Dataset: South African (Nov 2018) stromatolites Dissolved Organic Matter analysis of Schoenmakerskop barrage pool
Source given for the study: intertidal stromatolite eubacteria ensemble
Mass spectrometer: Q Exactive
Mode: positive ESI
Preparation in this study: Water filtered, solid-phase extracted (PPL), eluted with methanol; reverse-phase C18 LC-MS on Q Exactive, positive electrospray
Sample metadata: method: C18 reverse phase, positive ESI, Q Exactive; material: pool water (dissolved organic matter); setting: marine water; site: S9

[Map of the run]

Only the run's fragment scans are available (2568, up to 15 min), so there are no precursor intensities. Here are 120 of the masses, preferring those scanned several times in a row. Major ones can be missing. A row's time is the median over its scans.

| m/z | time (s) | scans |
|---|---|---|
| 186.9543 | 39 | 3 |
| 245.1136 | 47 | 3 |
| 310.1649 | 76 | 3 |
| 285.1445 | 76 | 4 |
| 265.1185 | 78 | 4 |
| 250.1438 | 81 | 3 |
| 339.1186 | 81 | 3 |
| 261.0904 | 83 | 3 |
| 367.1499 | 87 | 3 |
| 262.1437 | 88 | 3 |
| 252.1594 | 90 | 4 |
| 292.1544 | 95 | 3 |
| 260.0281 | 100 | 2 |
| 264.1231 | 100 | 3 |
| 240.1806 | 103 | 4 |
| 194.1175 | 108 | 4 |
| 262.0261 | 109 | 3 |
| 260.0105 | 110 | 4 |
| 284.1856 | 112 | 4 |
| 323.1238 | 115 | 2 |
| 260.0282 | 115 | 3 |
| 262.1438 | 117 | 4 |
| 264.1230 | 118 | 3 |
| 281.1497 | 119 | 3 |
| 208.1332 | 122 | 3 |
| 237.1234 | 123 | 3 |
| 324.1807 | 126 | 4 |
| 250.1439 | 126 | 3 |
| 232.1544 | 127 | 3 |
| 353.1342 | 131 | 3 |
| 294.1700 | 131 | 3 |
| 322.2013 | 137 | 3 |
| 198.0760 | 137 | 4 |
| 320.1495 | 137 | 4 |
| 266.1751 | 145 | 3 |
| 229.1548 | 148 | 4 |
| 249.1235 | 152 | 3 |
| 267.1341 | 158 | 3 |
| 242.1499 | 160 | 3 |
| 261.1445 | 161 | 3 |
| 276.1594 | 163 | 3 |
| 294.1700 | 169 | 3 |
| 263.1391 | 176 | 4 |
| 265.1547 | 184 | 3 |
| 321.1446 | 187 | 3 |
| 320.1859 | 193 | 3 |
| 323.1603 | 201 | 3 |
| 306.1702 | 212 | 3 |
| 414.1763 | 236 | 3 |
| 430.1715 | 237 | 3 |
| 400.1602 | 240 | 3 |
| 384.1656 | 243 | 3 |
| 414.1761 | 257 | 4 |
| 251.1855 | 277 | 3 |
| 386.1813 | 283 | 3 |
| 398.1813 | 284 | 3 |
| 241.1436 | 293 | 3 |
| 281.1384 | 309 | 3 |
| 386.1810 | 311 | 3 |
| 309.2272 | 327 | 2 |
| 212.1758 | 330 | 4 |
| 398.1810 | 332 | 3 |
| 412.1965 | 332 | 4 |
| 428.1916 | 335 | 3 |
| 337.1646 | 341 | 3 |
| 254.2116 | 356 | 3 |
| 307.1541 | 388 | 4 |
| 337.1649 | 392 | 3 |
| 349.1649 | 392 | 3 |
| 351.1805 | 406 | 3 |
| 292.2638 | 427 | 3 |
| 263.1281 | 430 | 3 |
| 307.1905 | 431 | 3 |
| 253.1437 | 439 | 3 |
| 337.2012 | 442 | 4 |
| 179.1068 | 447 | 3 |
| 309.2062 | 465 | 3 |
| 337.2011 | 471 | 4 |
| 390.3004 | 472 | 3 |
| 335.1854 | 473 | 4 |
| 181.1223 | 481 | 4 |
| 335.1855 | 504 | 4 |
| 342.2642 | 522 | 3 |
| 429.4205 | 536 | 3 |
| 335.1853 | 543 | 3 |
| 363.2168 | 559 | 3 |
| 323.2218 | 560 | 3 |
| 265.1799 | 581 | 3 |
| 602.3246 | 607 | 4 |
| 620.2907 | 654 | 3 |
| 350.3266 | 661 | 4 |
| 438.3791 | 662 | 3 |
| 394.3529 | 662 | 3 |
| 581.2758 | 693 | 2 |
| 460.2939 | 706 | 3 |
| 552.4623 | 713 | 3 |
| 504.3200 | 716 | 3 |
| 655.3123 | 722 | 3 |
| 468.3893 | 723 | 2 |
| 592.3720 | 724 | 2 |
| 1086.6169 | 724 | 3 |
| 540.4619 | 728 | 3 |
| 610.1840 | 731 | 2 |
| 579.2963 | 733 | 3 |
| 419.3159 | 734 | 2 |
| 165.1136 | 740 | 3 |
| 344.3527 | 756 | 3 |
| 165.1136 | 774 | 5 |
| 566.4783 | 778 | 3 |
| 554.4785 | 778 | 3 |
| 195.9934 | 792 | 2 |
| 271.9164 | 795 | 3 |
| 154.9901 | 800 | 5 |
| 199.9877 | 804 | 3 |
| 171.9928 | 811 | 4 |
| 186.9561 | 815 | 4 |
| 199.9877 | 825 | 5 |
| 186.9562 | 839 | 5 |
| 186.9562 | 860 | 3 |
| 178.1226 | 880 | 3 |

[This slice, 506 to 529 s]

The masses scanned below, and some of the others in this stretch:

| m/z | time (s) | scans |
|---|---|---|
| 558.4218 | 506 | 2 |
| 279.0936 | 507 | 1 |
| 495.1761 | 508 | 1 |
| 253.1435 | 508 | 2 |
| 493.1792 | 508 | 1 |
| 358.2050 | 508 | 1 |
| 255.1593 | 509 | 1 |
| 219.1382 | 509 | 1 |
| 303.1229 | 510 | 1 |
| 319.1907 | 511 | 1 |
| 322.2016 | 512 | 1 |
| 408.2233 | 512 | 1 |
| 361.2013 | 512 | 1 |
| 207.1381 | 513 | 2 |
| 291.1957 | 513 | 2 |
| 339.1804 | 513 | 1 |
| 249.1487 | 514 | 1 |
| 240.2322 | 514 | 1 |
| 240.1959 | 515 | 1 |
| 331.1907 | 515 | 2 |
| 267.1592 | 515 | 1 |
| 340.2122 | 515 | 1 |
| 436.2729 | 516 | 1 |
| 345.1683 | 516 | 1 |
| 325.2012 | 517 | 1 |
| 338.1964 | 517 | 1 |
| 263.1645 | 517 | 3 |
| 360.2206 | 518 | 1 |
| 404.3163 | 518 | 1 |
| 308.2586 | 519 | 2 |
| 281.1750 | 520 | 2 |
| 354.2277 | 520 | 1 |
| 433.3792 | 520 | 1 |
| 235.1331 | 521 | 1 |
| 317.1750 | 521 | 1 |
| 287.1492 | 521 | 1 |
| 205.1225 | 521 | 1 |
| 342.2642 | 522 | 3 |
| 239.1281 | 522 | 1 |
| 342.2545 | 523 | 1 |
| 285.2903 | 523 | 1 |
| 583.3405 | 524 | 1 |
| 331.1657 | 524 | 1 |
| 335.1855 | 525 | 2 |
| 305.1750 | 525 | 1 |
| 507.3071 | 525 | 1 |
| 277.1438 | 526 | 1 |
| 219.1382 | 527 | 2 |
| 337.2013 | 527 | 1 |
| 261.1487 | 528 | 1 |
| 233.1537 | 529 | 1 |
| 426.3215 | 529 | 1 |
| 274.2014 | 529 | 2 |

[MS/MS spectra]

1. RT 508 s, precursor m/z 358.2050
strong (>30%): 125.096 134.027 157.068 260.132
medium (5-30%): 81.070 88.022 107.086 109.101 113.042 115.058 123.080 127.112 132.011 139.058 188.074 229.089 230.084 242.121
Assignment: Tentative composition C18H32NO4S+. (p = 0.84).
Assigned peaks: m/z 260.132 C12H22NO3S+ (loss of C6H10O); m/z 242.121 C12H20NO2S+; m/z 230.084 C10H16NO3S+; m/z 229.089 C11H17O3S+; m/z 188.074 C8H14NO2S+; m/z 157.068 C8H13OS+; m/z 139.058 C8H11S+; m/z 134.027 C4H8NO2S+; m/z 132.011 C4H6NO2S+; m/z 127.112 C8H15O+; m/z 125.096 C8H13O+; m/z 123.080 C8H11O+; m/z 115.058 C6H11S+; m/z 113.042 C6H9S+; m/z 109.101 C8H13+; m/z 107.086 C8H11+; m/z 88.022 C3H6NS+; m/z 81.070 C6H9+

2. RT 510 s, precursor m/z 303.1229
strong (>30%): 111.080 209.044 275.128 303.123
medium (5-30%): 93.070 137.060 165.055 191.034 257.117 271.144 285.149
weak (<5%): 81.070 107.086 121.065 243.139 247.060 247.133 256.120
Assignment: Ion formula C17H19O5+; adduct and structure open. (p = 0.99).
Assigned peaks: m/z 303.123 precursor; m/z 275.128 C16H19O4+ (loss of CO); m/z 257.117 C16H17O3+ (loss of CH2O2); m/z 247.133 C15H19O3+ (loss of C2O2); m/z 209.044 C10H9O5+ (loss of C7H10); m/z 191.034 C10H7O4+; m/z 165.055 C9H9O3+; m/z 137.060 C8H9O2+; m/z 121.065 C8H9O+; m/z 111.080 C7H11O+; m/z 93.070 C7H9+

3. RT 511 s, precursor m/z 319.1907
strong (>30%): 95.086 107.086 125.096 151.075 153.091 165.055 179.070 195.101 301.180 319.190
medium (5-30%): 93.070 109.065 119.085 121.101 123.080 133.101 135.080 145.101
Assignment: Ion formula C19H27O4+; adduct and structure open. (p = 0.99).
Assigned peaks: m/z 319.190 precursor; m/z 301.180 C19H25O3+ (loss of H2O); m/z 195.101 C11H15O3+; m/z 179.070 C10H11O3+; m/z 165.055 C9H9O3+; m/z 153.091 C9H13O2+; m/z 151.075 C9H11O2+; m/z 145.101 C11H13+; m/z 135.080 C9H11O+; m/z 133.101 C10H13+; m/z 125.096 C8H13O+; m/z 123.080 C8H11O+; m/z 121.101 C9H13+; m/z 119.085 C9H11+; m/z 109.065 C7H9O+; m/z 107.086 C8H11+; m/z 95.086 C7H11+; m/z 93.070 C7H9+

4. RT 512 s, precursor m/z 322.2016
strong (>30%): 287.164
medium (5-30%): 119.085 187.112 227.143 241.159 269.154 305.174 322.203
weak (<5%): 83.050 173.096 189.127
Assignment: Likely formula C18H24O4 ([M+NH4]+, ion C18H28NO4+). (p = 0.99).
Candidates for C18H24O4 [M+NH4]+, with the chance of each: 0.14 CC1=CC(=O)C(C)(CCC(=O)O)C2C3CC4CC12CC4(C)O3; 0.13 CC(C=CC1(O)C(C)=C(C2CC2)C(=O)CC1(C)C)=CC(=O)O; 0.06 C=CCC1=C(C)C(O)(C=CC(C)=CC(=O)O)C(C)(C)CC1=O; 0.06 CC12CCC34CC3(CC(=O)O)C(=O)CCC4C1(C)CCC2=O; 0.61 not listed
Assigned peaks: m/z 322.203 precursor; m/z 305.174 C18H25O4+ (loss of NH3); m/z 287.164 C18H23O3+ (loss of H2O + NH3); m/z 269.154 C18H21O2+ (loss of 2 H2O + NH3); m/z 241.159 C17H21O+; m/z 227.143 C16H19O+; m/z 189.127 C13H17O+; m/z 187.112 C13H15O+; m/z 119.085 C9H11+

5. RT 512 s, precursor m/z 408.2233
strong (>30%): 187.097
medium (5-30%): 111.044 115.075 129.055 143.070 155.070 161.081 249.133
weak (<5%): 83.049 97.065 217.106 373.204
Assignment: Likely formula C18H30O9 ([M+NH4]+, ion C18H34NO9+). (p = 0.97).
Candidates for C18H30O9 [M+NH4]+, with the chance of each: 0.16 COC(=O)CCCCC(=O)OCCOCCOC(=O)CCCCC(=O)OC (in silico); 0.05 CCCC(C(=O)OC)C(=O)OCCOCCOC(=O)C(CCC)C(=O)OC; 0.05 COC(=O)C(C(=O)OCCOCCOC(=O)C(C(=O)OC)C(C)C)C(C)C; 0.74 not listed
Assigned peaks: m/z 249.133 C11H21O6+; m/z 217.106 C10H17O5+; m/z 187.097 C9H15O4+; m/z 161.081 C7H13O4+; m/z 155.070 C8H11O3+; m/z 143.070 C7H11O3+; m/z 129.055 C6H9O3+; m/z 115.075 C6H11O2+; m/z 111.044 C6H7O2+; m/z 83.049 C5H7O+

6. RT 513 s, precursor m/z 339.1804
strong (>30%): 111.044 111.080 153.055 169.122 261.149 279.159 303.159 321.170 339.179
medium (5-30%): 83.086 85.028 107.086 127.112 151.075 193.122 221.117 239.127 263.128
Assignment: Ion formula C18H27O6+; adduct and structure open. (p = 1.00).
Assigned peaks: m/z 339.179 precursor; m/z 321.170 C18H25O5+ (loss of H2O); m/z 303.159 C18H23O4+ (loss of 2 H2O); m/z 279.159 C16H23O4+ (loss of C2H4O2); m/z 263.128 C15H19O4+ (loss of C3H8O2); m/z 261.149 C16H21O3+ (loss of C2H6O3); m/z 239.127 C13H19O4+; m/z 221.117 C13H17O3+; m/z 193.122 C12H17O2+; m/z 169.122 C10H17O2+; m/z 153.055 C8H9O3+; m/z 151.075 C9H11O2+; m/z 127.112 C8H15O+; m/z 111.080 C7H11O+; m/z 111.044 C6H7O2+; m/z 107.086 C8H11+; m/z 85.028 C4H5O2+; m/z 83.086 C6H11+

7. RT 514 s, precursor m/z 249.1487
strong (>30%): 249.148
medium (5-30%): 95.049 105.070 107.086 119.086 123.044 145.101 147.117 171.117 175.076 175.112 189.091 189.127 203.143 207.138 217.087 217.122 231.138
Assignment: Ion formula C15H21O3+; adduct and structure open. (p = 1.00).
Assigned peaks: m/z 249.148 precursor; m/z 231.138 C15H19O2+ (loss of H2O); m/z 217.122 C14H17O2+ (loss of CH4O); m/z 207.138 C13H19O2+ (loss of C2H2O); m/z 203.143 C14H19O+ (loss of CH2O2); m/z 189.127 C13H17O+ (loss of C2H4O2); m/z 189.091 C12H13O2+ (loss of C3H8O); m/z 175.112 C12H15O+ (loss of C3H6O2); m/z 175.076 C11H11O2+ (loss of C4H10O); m/z 171.117 C13H15+ (loss of C2H6O3); m/z 147.117 C11H15+; m/z 145.101 C11H13+; m/z 123.044 C7H7O2+; m/z 119.086 C9H11+; m/z 107.086 C8H11+; m/z 105.070 C8H9+; m/z 95.049 C6H7O+

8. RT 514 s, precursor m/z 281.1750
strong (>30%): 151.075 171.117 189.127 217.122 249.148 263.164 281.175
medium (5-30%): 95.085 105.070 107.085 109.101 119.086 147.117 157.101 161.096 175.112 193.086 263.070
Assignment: Ion formula C16H25O4+; adduct and structure open. (p = 1.00).
Assigned peaks: m/z 281.175 precursor; m/z 263.164 C16H23O3+ (loss of H2O); m/z 249.148 C15H21O3+ (loss of CH4O); m/z 217.122 C14H17O2+; m/z 193.086 C11H13O3+ (loss of C5H12O); m/z 189.127 C13H17O+ (loss of C3H8O3); m/z 175.112 C12H15O+; m/z 171.117 C13H15+; m/z 161.096 C11H13O+; m/z 151.075 C9H11O2+; m/z 147.117 C11H15+; m/z 119.086 C9H11+; m/z 109.101 C8H13+; m/z 107.085 C8H11+; m/z 105.070 C8H9+; m/z 95.085 C7H11+

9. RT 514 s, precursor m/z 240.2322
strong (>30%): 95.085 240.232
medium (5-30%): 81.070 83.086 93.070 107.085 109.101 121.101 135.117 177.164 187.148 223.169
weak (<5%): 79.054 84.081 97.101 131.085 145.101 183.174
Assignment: Ion formula C15H30NO+; adduct and structure open. (p = 0.99).
Assigned peaks: m/z 240.232 precursor; m/z 183.174 C12H23O+ (loss of C3H7N); m/z 177.164 C13H21+; m/z 121.101 C9H13+; m/z 109.101 C8H13+; m/z 107.085 C8H11+; m/z 97.101 C7H13+; m/z 95.085 C7H11+; m/z 93.070 C7H9+; m/z 84.081 C5H10N+; m/z 83.086 C6H11+; m/z 81.070 C6H9+; m/z 79.054 C6H7+

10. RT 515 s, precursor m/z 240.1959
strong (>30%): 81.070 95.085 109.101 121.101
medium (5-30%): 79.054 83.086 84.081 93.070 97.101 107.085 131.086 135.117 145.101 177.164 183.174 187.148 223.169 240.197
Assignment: Ion formula C14H26NO2+; adduct and structure open. (p = 0.99).
Assigned peaks: m/z 240.197 precursor; m/z 223.169 C14H23O2+ (loss of NH3); m/z 187.148 C14H19+ (loss of 2 H2O + NH3); m/z 183.174 C12H23O+ (loss of C2H3NO); m/z 177.164 C13H21+ (loss of CH5NO2); m/z 145.101 C11H13+; m/z 135.117 C10H15+; m/z 131.086 C10H11+; m/z 121.101 C9H13+; m/z 109.101 C8H13+; m/z 107.085 C8H11+; m/z 97.101 C7H13+; m/z 95.085 C7H11+; m/z 93.070 C7H9+; m/z 83.086 C6H11+; m/z 81.070 C6H9+; m/z 79.054 C6H7+

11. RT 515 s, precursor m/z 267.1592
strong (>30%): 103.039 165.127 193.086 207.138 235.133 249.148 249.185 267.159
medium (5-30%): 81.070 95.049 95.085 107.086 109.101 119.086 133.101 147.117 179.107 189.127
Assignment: Ion formula C15H23O4+; adduct and structure open. (p = 1.00).
Assigned peaks: m/z 267.159 precursor; m/z 249.148 C15H21O3+ (loss of H2O); m/z 235.133 C14H19O3+ (loss of CH4O); m/z 207.138 C13H19O2+ (loss of C2H4O2); m/z 193.086 C11H13O3+ (loss of C4H10O); m/z 189.127 C13H17O+ (loss of C2H6O3); m/z 179.107 C11H15O2+ (loss of C4H8O2); m/z 165.127 C11H17O+; m/z 147.117 C11H15+; m/z 133.101 C10H13+; m/z 119.086 C9H11+; m/z 109.101 C8H13+; m/z 107.086 C8H11+; m/z 103.039 C4H7O3+; m/z 95.085 C7H11+; m/z 95.049 C6H7O+; m/z 81.070 C6H9+

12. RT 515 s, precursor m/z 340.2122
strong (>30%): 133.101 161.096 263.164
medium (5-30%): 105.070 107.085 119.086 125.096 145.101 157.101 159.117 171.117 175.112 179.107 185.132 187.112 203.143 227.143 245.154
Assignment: Likely formula C18H26O5 ([M+NH4]+, ion C18H30NO5+). (p = 0.99).
Assigned peaks: m/z 263.164 C16H23O3+ (loss of C2H7NO2); m/z 245.154 C16H21O2+; m/z 227.143 C16H19O+; m/z 203.143 C14H19O+; m/z 187.112 C13H15O+; m/z 185.132 C14H17+; m/z 179.107 C11H15O2+; m/z 175.112 C12H15O+; m/z 171.117 C13H15+; m/z 161.096 C11H13O+; m/z 159.117 C12H15+; m/z 157.101 C12H13+; m/z 145.101 C11H13+; m/z 133.101 C10H13+; m/z 125.096 C8H13O+; m/z 119.086 C9H11+; m/z 107.085 C8H11+; m/z 105.070 C8H9+

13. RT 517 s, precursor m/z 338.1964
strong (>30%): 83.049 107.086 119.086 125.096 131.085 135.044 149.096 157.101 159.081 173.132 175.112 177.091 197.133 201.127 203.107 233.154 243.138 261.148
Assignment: Ion formula C18H28NO5+; adduct and structure open. (p = 0.99).
Assigned peaks: m/z 261.148 C16H21O3+ (loss of C2H7NO2); m/z 243.138 C16H19O2+; m/z 233.154 C15H21O2+; m/z 203.107 C13H15O2+; m/z 201.127 C14H17O+; m/z 197.133 C15H17+; m/z 177.091 C11H13O2+; m/z 175.112 C12H15O+; m/z 173.132 C13H17+; m/z 159.081 C11H11O+; m/z 157.101 C12H13+; m/z 149.096 C10H13O+; m/z 135.044 C8H7O2+; m/z 131.085 C10H11+; m/z 125.096 C8H13O+; m/z 119.086 C9H11+; m/z 107.086 C8H11+; m/z 83.049 C5H7O+

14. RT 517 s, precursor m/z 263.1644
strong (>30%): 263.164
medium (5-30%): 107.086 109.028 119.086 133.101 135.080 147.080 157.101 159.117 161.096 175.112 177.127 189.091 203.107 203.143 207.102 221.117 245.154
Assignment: Ion formula C16H23O3+; adduct and structure open. (p = 1.00).
Assigned peaks: m/z 263.164 precursor; m/z 245.154 C16H21O2+ (loss of H2O); m/z 221.117 C13H17O3+ (loss of C3H6); m/z 207.102 C12H15O3+ (loss of C4H8); m/z 203.143 C14H19O+ (loss of C2H4O2); m/z 203.107 C13H15O2+ (loss of C3H8O); m/z 189.091 C12H13O2+ (loss of C4H10O); m/z 177.127 C12H17O+ (loss of C4H6O2); m/z 175.112 C12H15O+ (loss of C4H8O2); m/z 161.096 C11H13O+; m/z 159.117 C12H15+; m/z 157.101 C12H13+; m/z 147.080 C10H11O+; m/z 135.080 C9H11O+; m/z 133.101 C10H13+; m/z 119.086 C9H11+; m/z 109.028 C6H5O2+; m/z 107.086 C8H11+

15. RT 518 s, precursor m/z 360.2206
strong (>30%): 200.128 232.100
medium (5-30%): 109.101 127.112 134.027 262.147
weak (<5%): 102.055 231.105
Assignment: Tentative composition C18H34NO4S+. (p = 0.67).
Assigned peaks: m/z 262.147 C12H24NO3S+ (loss of C6H10O); m/z 232.100 C10H18NO3S+; m/z 231.105 C11H19O3S+; m/z 200.128 C10H18NO3+; m/z 134.027 C4H8NO2S+; m/z 127.112 C8H15O+; m/z 109.101 C8H13+; m/z 102.055 C4H8NO2+

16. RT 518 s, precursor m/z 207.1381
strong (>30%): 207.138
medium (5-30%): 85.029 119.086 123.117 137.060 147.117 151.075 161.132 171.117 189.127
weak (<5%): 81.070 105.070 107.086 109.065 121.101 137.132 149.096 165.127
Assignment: Ion formula C13H19O2+; adduct and structure open. (p = 1.00).
Assigned peaks: m/z 207.138 precursor; m/z 189.127 C13H17O+ (loss of H2O); m/z 171.117 C13H15+ (loss of 2 H2O); m/z 165.127 C11H17O+ (loss of C2H2O); m/z 161.132 C12H17+ (loss of CH2O2); m/z 151.075 C9H11O2+ (loss of C4H8); m/z 149.096 C10H13O+ (loss of C3H6O); m/z 147.117 C11H15+ (loss of C2H4O2); m/z 137.132 C10H17+ (loss of C3H2O2); m/z 137.060 C8H9O2+ (loss of C5H10); m/z 123.117 C9H15+ (loss of C4H4O2); m/z 121.101 C9H13+ (loss of C4H6O2); m/z 119.086 C9H11+ (loss of C4H8O2); m/z 109.065 C7H9O+ (loss of C6H10O); m/z 107.086 C8H11+; m/z 105.070 C8H9+; m/z 85.029 C4H5O2+; m/z 81.070 C6H9+

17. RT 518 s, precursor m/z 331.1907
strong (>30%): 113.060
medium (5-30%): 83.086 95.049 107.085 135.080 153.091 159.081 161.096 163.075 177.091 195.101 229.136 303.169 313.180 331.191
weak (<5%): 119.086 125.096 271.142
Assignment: Ion formula C20H27O4+; adduct and structure open. (p = 1.00).
Assigned peaks: m/z 331.191 precursor; m/z 313.180 C20H25O3+ (loss of H2O); m/z 195.101 C11H15O3+; m/z 177.091 C11H13O2+; m/z 163.075 C10H11O2+; m/z 161.096 C11H13O+; m/z 159.081 C11H11O+; m/z 153.091 C9H13O2+; m/z 135.080 C9H11O+; m/z 125.096 C8H13O+; m/z 119.086 C9H11+; m/z 113.060 C6H9O2+; m/z 107.085 C8H11+; m/z 95.049 C6H7O+; m/z 83.086 C6H11+

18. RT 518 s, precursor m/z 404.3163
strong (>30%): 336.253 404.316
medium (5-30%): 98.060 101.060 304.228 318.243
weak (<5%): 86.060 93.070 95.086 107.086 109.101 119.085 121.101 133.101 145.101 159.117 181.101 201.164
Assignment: Ion formula C25H42NO3+; adduct and structure open. (p = 0.97).
Assigned peaks: m/z 404.316 precursor; m/z 336.253 C20H34NO3+ (loss of C5H8); m/z 318.243 C20H32NO2+ (loss of C5H10O); m/z 304.228 C19H30NO2+; m/z 201.164 C15H21+; m/z 181.101 C14H13+; m/z 159.117 C12H15+; m/z 145.101 C11H13+; m/z 133.101 C10H13+; m/z 121.101 C9H13+; m/z 119.085 C9H11+; m/z 109.101 C8H13+; m/z 107.086 C8H11+; m/z 101.060 C5H9O2+; m/z 98.060 C5H8NO+; m/z 95.086 C7H11+; m/z 93.070 C7H9+; m/z 86.060 C4H8NO+

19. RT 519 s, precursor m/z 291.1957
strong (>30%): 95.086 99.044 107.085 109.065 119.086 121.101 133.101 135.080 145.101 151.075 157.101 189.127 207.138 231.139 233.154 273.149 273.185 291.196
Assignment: Ion formula C18H27O3+; adduct and structure open. (p = 1.00).
Assigned peaks: m/z 291.196 precursor; m/z 273.185 C18H25O2+ (loss of H2O); m/z 233.154 C15H21O2+ (loss of C3H6O); m/z 231.139 C15H19O2+ (loss of C3H8O); m/z 207.138 C13H19O2+ (loss of C5H8O); m/z 189.127 C13H17O+; m/z 157.101 C12H13+; m/z 151.075 C9H11O2+; m/z 145.101 C11H13+; m/z 135.080 C9H11O+; m/z 133.101 C10H13+; m/z 121.101 C9H13+; m/z 119.086 C9H11+; m/z 109.065 C7H9O+; m/z 107.085 C8H11+; m/z 99.044 C5H7O2+; m/z 95.086 C7H11+

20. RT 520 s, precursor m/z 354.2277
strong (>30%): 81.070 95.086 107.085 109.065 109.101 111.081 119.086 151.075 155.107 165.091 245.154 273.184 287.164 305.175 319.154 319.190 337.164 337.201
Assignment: Likely formula C19H28O5 ([M+NH4]+, ion C19H32NO5+). (p = 0.97).
Assigned peaks: m/z 337.201 C19H29O5+ (loss of NH3); m/z 319.190 C19H27O4+ (loss of H2O + NH3); m/z 305.175 C18H25O4+; m/z 287.164 C18H23O3+; m/z 273.184 C18H25O2+; m/z 245.154 C16H21O2+; m/z 165.091 C10H13O2+; m/z 155.107 C9H15O2+; m/z 151.075 C9H11O2+; m/z 119.086 C9H11+; m/z 111.081 C7H11O+; m/z 109.101 C8H13+; m/z 109.065 C7H9O+; m/z 107.085 C8H11+; m/z 95.086 C7H11+; m/z 81.070 C6H9+

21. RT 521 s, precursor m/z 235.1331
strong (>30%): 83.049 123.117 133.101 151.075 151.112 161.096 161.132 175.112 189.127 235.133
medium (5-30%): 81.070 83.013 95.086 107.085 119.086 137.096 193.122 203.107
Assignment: Ion formula C14H19O3+; adduct and structure open. (p = 1.00).
Assigned peaks: m/z 235.133 precursor; m/z 203.107 C13H15O2+ (loss of CH4O); m/z 193.122 C12H17O2+ (loss of C2H2O); m/z 189.127 C13H17O+ (loss of CH2O2); m/z 175.112 C12H15O+ (loss of C2H4O2); m/z 161.132 C12H17+ (loss of C2H2O3); m/z 161.096 C11H13O+ (loss of C3H6O2); m/z 151.112 C10H15O+ (loss of C4H4O2); m/z 151.075 C9H11O2+ (loss of C5H8O); m/z 137.096 C9H13O+ (loss of C5H6O2); m/z 133.101 C10H13+; m/z 123.117 C9H15+; m/z 119.086 C9H11+; m/z 107.085 C8H11+; m/z 95.086 C7H11+; m/z 83.049 C5H7O+; m/z 83.013 C4H3O2+; m/z 81.070 C6H9+

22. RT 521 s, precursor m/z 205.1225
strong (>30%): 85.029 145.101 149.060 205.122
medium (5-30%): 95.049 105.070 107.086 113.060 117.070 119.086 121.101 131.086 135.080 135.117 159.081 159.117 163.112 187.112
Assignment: Ion formula C13H17O2+; adduct and structure open. (p = 1.00).
Assigned peaks: m/z 205.122 precursor; m/z 187.112 C13H15O+ (loss of H2O); m/z 163.112 C11H15O+ (loss of C2H2O); m/z 159.117 C12H15+ (loss of CH2O2); m/z 159.081 C11H11O+ (loss of C2H6O); m/z 149.060 C9H9O2+ (loss of C4H8); m/z 145.101 C11H13+ (loss of C2H4O2); m/z 135.117 C10H15+ (loss of C3H2O2); m/z 135.080 C9H11O+ (loss of C4H6O); m/z 131.086 C10H11+ (loss of C3H6O2); m/z 121.101 C9H13+ (loss of C4H4O2); m/z 119.086 C9H11+ (loss of C4H6O2); m/z 117.070 C9H9+ (loss of C4H8O2); m/z 113.060 C6H9O2+ (loss of C7H8); m/z 107.086 C8H11+ (loss of C5H6O2); m/z 105.070 C8H9+; m/z 95.049 C6H7O+; m/z 85.029 C4H5O2+

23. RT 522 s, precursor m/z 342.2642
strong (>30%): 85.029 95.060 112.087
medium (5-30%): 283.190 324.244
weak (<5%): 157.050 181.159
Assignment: Level 3: CAR 12:1 | C19H35NO4 | [M+H]+.
Assigned peaks: m/z 283.190 C16H27O4+ (loss of C3H9N); m/z 157.050 C7H9O4+; m/z 85.029 C4H5O2+

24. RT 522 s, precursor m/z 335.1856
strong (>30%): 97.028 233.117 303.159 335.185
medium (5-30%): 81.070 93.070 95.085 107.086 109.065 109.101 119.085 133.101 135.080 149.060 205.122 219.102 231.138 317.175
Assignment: Ion formula C19H27O5+; adduct and structure open. (p = 1.00).
Assigned peaks: m/z 335.185 precursor; m/z 317.175 C19H25O4+ (loss of H2O); m/z 303.159 C18H23O4+ (loss of CH4O); m/z 233.117 C14H17O3+; m/z 231.138 C15H19O2+; m/z 219.102 C13H15O3+; m/z 205.122 C13H17O2+; m/z 149.060 C9H9O2+; m/z 135.080 C9H11O+; m/z 133.101 C10H13+; m/z 119.085 C9H11+; m/z 109.101 C8H13+; m/z 109.065 C7H9O+; m/z 107.086 C8H11+; m/z 97.028 C5H5O2+; m/z 95.085 C7H11+; m/z 93.070 C7H9+; m/z 81.070 C6H9+

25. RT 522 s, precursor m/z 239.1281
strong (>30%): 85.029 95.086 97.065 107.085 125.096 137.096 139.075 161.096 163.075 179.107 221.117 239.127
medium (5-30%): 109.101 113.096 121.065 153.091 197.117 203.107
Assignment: Likely formula C13H18O4 ([M+H]+, ion C13H19O4+). (p = 0.96).
Assigned peaks: m/z 239.127 precursor; m/z 221.117 C13H17O3+ (loss of H2O); m/z 203.107 C13H15O2+ (loss of 2 H2O); m/z 197.117 C11H17O3+ (loss of C2H2O); m/z 179.107 C11H15O2+ (loss of C2H4O2); m/z 163.075 C10H11O2+ (loss of C3H8O2); m/z 161.096 C11H13O+ (loss of C2H6O3); m/z 153.091 C9H13O2+ (loss of C4H6O2); m/z 139.075 C8H11O2+; m/z 137.096 C9H13O+; m/z 125.096 C8H13O+; m/z 121.065 C8H9O+; m/z 113.096 C7H13O+; m/z 109.101 C8H13+; m/z 107.085 C8H11+; m/z 97.065 C6H9O+; m/z 95.086 C7H11+; m/z 85.029 C4H5O2+

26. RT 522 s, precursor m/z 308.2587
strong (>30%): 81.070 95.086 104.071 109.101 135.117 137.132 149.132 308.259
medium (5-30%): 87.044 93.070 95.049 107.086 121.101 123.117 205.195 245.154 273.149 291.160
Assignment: Ion formula C19H34NO2+; adduct and structure open. (p = 1.00). Likely class: Prenol lipids.
Assigned peaks: m/z 308.259 precursor; m/z 205.195 C15H25+; m/z 149.132 C11H17+; m/z 137.132 C10H17+; m/z 135.117 C10H15+; m/z 123.117 C9H15+; m/z 121.101 C9H13+; m/z 109.101 C8H13+; m/z 107.086 C8H11+; m/z 104.071 C4H10NO2+; m/z 95.086 C7H11+; m/z 95.049 C6H7O+; m/z 93.070 C7H9+; m/z 87.044 C4H7O2+; m/z 81.070 C6H9+

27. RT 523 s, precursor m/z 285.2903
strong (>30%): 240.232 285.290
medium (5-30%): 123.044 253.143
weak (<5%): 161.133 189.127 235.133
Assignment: Tentatively N-[3-(Dimethylamino)propyl]dodecanamide, CCCCCCCCCCCC(=O)NCCCN(C)C or a related isomer (C17H36N2O, [M+H]+). (p = 0.68). Likely class: Fatty Acyls.
Assigned peaks: m/z 285.290 precursor; m/z 240.232 C15H30NO+ (loss of C2H7N)

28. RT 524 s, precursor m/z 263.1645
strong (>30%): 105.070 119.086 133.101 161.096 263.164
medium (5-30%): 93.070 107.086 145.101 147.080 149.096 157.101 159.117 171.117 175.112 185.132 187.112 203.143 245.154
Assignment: Ion formula C16H23O3+; adduct and structure open. (p = 1.00).
Assigned peaks: m/z 263.164 precursor; m/z 245.154 C16H21O2+ (loss of H2O); m/z 203.143 C14H19O+ (loss of C2H4O2); m/z 187.112 C13H15O+ (loss of C3H8O2); m/z 185.132 C14H17+ (loss of C2H6O3); m/z 175.112 C12H15O+ (loss of C4H8O2); m/z 171.117 C13H15+ (loss of C3H8O3); m/z 161.096 C11H13O+; m/z 159.117 C12H15+; m/z 157.101 C12H13+; m/z 149.096 C10H13O+; m/z 147.080 C10H11O+; m/z 145.101 C11H13+; m/z 133.101 C10H13+; m/z 119.086 C9H11+; m/z 107.086 C8H11+; m/z 105.070 C8H9+; m/z 93.070 C7H9+

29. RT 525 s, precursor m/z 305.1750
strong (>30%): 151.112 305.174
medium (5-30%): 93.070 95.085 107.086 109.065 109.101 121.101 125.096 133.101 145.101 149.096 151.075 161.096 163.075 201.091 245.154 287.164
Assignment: Ion formula C18H25O4+; adduct and structure open. (p = 0.99).
Assigned peaks: m/z 305.174 precursor; m/z 287.164 C18H23O3+ (loss of H2O); m/z 245.154 C16H21O2+ (loss of C2H4O2); m/z 201.091 C13H13O2+; m/z 163.075 C10H11O2+; m/z 161.096 C11H13O+; m/z 151.112 C10H15O+; m/z 151.075 C9H11O2+; m/z 149.096 C10H13O+; m/z 145.101 C11H13+; m/z 133.101 C10H13+; m/z 125.096 C8H13O+; m/z 121.101 C9H13+; m/z 109.101 C8H13+; m/z 109.065 C7H9O+; m/z 107.086 C8H11+; m/z 95.085 C7H11+; m/z 93.070 C7H9+

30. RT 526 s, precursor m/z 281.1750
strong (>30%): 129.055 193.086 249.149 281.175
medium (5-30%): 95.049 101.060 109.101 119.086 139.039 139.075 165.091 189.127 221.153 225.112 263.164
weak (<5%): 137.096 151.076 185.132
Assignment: Ion formula C16H25O4+; adduct and structure open. (p = 1.00).
Assigned peaks: m/z 281.175 precursor; m/z 263.164 C16H23O3+ (loss of H2O); m/z 249.149 C15H21O3+ (loss of CH4O); m/z 225.112 C12H17O4+ (loss of C4H8); m/z 221.153 C14H21O2+ (loss of C2H4O2); m/z 193.086 C11H13O3+ (loss of C5H12O); m/z 189.127 C13H17O+ (loss of C3H8O3); m/z 185.132 C14H17+; m/z 165.091 C10H13O2+; m/z 151.076 C9H11O2+; m/z 139.075 C8H11O2+; m/z 139.039 C7H7O3+; m/z 137.096 C9H13O+; m/z 129.055 C6H9O3+; m/z 119.086 C9H11+; m/z 109.101 C8H13+; m/z 101.060 C5H9O2+; m/z 95.049 C6H7O+

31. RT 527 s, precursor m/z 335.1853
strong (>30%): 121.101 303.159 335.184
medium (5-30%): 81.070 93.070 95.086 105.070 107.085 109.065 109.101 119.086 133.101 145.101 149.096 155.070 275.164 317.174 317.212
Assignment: Ion formula C19H27O5+; adduct and structure open. (p = 1.00).
Assigned peaks: m/z 335.184 precursor; m/z 317.174 C19H25O4+ (loss of H2O); m/z 303.159 C18H23O4+ (loss of CH4O); m/z 275.164 C17H23O3+ (loss of C2H4O2); m/z 155.070 C8H11O3+; m/z 149.096 C10H13O+; m/z 145.101 C11H13+; m/z 133.101 C10H13+; m/z 121.101 C9H13+; m/z 119.086 C9H11+; m/z 109.101 C8H13+; m/z 109.065 C7H9O+; m/z 107.085 C8H11+; m/z 105.070 C8H9+; m/z 95.086 C7H11+; m/z 93.070 C7H9+; m/z 81.070 C6H9+

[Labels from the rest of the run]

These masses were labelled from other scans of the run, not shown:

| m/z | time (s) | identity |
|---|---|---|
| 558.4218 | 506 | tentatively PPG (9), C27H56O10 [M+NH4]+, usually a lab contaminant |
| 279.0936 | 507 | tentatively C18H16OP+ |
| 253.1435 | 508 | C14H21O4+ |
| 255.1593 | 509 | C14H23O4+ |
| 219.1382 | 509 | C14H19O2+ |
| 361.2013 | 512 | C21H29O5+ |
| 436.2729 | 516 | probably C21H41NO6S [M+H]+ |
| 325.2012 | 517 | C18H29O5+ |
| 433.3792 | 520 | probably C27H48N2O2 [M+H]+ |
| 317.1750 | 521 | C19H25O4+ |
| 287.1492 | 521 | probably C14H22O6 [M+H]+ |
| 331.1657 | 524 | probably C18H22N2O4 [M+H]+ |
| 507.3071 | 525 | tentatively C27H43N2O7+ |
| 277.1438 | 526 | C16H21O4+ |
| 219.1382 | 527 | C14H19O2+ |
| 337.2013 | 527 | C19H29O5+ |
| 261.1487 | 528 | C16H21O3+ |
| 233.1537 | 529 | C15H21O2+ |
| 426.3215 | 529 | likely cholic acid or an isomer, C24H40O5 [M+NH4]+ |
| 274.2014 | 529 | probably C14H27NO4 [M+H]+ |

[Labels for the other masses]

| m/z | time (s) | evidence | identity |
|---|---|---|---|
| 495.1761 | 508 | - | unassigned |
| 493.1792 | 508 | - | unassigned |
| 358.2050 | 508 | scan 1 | tentatively C18H32NO4S+ |
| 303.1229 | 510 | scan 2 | C17H19O5+ |
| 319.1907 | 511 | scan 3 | C19H27O4+ |
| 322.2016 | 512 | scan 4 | probably C18H24O4 [M+NH4]+ |
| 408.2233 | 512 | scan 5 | probably C18H30O9 [M+NH4]+ |
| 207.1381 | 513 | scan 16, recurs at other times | C13H19O2+ (perhaps background, or a peak's tail) |
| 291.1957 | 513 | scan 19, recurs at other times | C18H27O3+ (perhaps background, or a peak's tail) |
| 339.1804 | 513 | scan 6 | C18H27O6+ |
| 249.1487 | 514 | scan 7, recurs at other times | C15H21O3+ (perhaps background, or a peak's tail) |
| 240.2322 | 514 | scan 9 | C15H30NO+ |
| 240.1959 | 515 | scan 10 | C14H26NO2+ |
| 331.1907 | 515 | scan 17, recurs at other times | C20H27O4+ (perhaps background, or a peak's tail) |
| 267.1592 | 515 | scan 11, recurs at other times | C15H23O4+ (perhaps background, or a peak's tail) |
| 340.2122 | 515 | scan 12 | probably C18H26O5 [M+NH4]+ |
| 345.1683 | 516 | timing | probably [M+Na]+ of the molecule that gives 340.2122 (C18H26O5) |
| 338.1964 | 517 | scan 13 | C18H28NO5+ |
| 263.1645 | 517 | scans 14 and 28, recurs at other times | C16H23O3+ (perhaps background, or a peak's tail) |
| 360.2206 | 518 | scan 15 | tentatively C18H34NO4S+ |
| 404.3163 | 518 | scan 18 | C25H42NO3+ |
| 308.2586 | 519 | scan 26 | C19H34NO2+ |
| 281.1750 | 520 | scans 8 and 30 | C16H25O4+ |
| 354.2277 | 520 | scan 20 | probably C19H28O5 [M+NH4]+ |
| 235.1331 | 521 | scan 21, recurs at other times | C14H19O3+ (perhaps background, or a peak's tail) |
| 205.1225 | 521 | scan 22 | C13H17O2+ |
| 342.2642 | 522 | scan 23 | CAR 12:1, C19H35NO4 [M+H]+ |
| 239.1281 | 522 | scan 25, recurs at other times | probably C13H18O4 [M+H]+ (perhaps background, or a peak's tail) |
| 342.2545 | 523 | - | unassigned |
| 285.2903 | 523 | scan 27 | tentatively N-[3-(Dimethylamino)propyl]dodecanamide or an isomer, C17H36N2O [M+H]+, usually a lab contaminant |
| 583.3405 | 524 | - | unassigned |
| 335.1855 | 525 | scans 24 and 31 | C19H27O5+ |
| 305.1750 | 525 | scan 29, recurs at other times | C18H25O4+ (perhaps background, or a peak's tail) |

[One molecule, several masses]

- At 515 s, 2 masses probably come from one molecule, C18H26O5: 340.2122 [M+NH4]+ and 345.1683 [M+Na]+.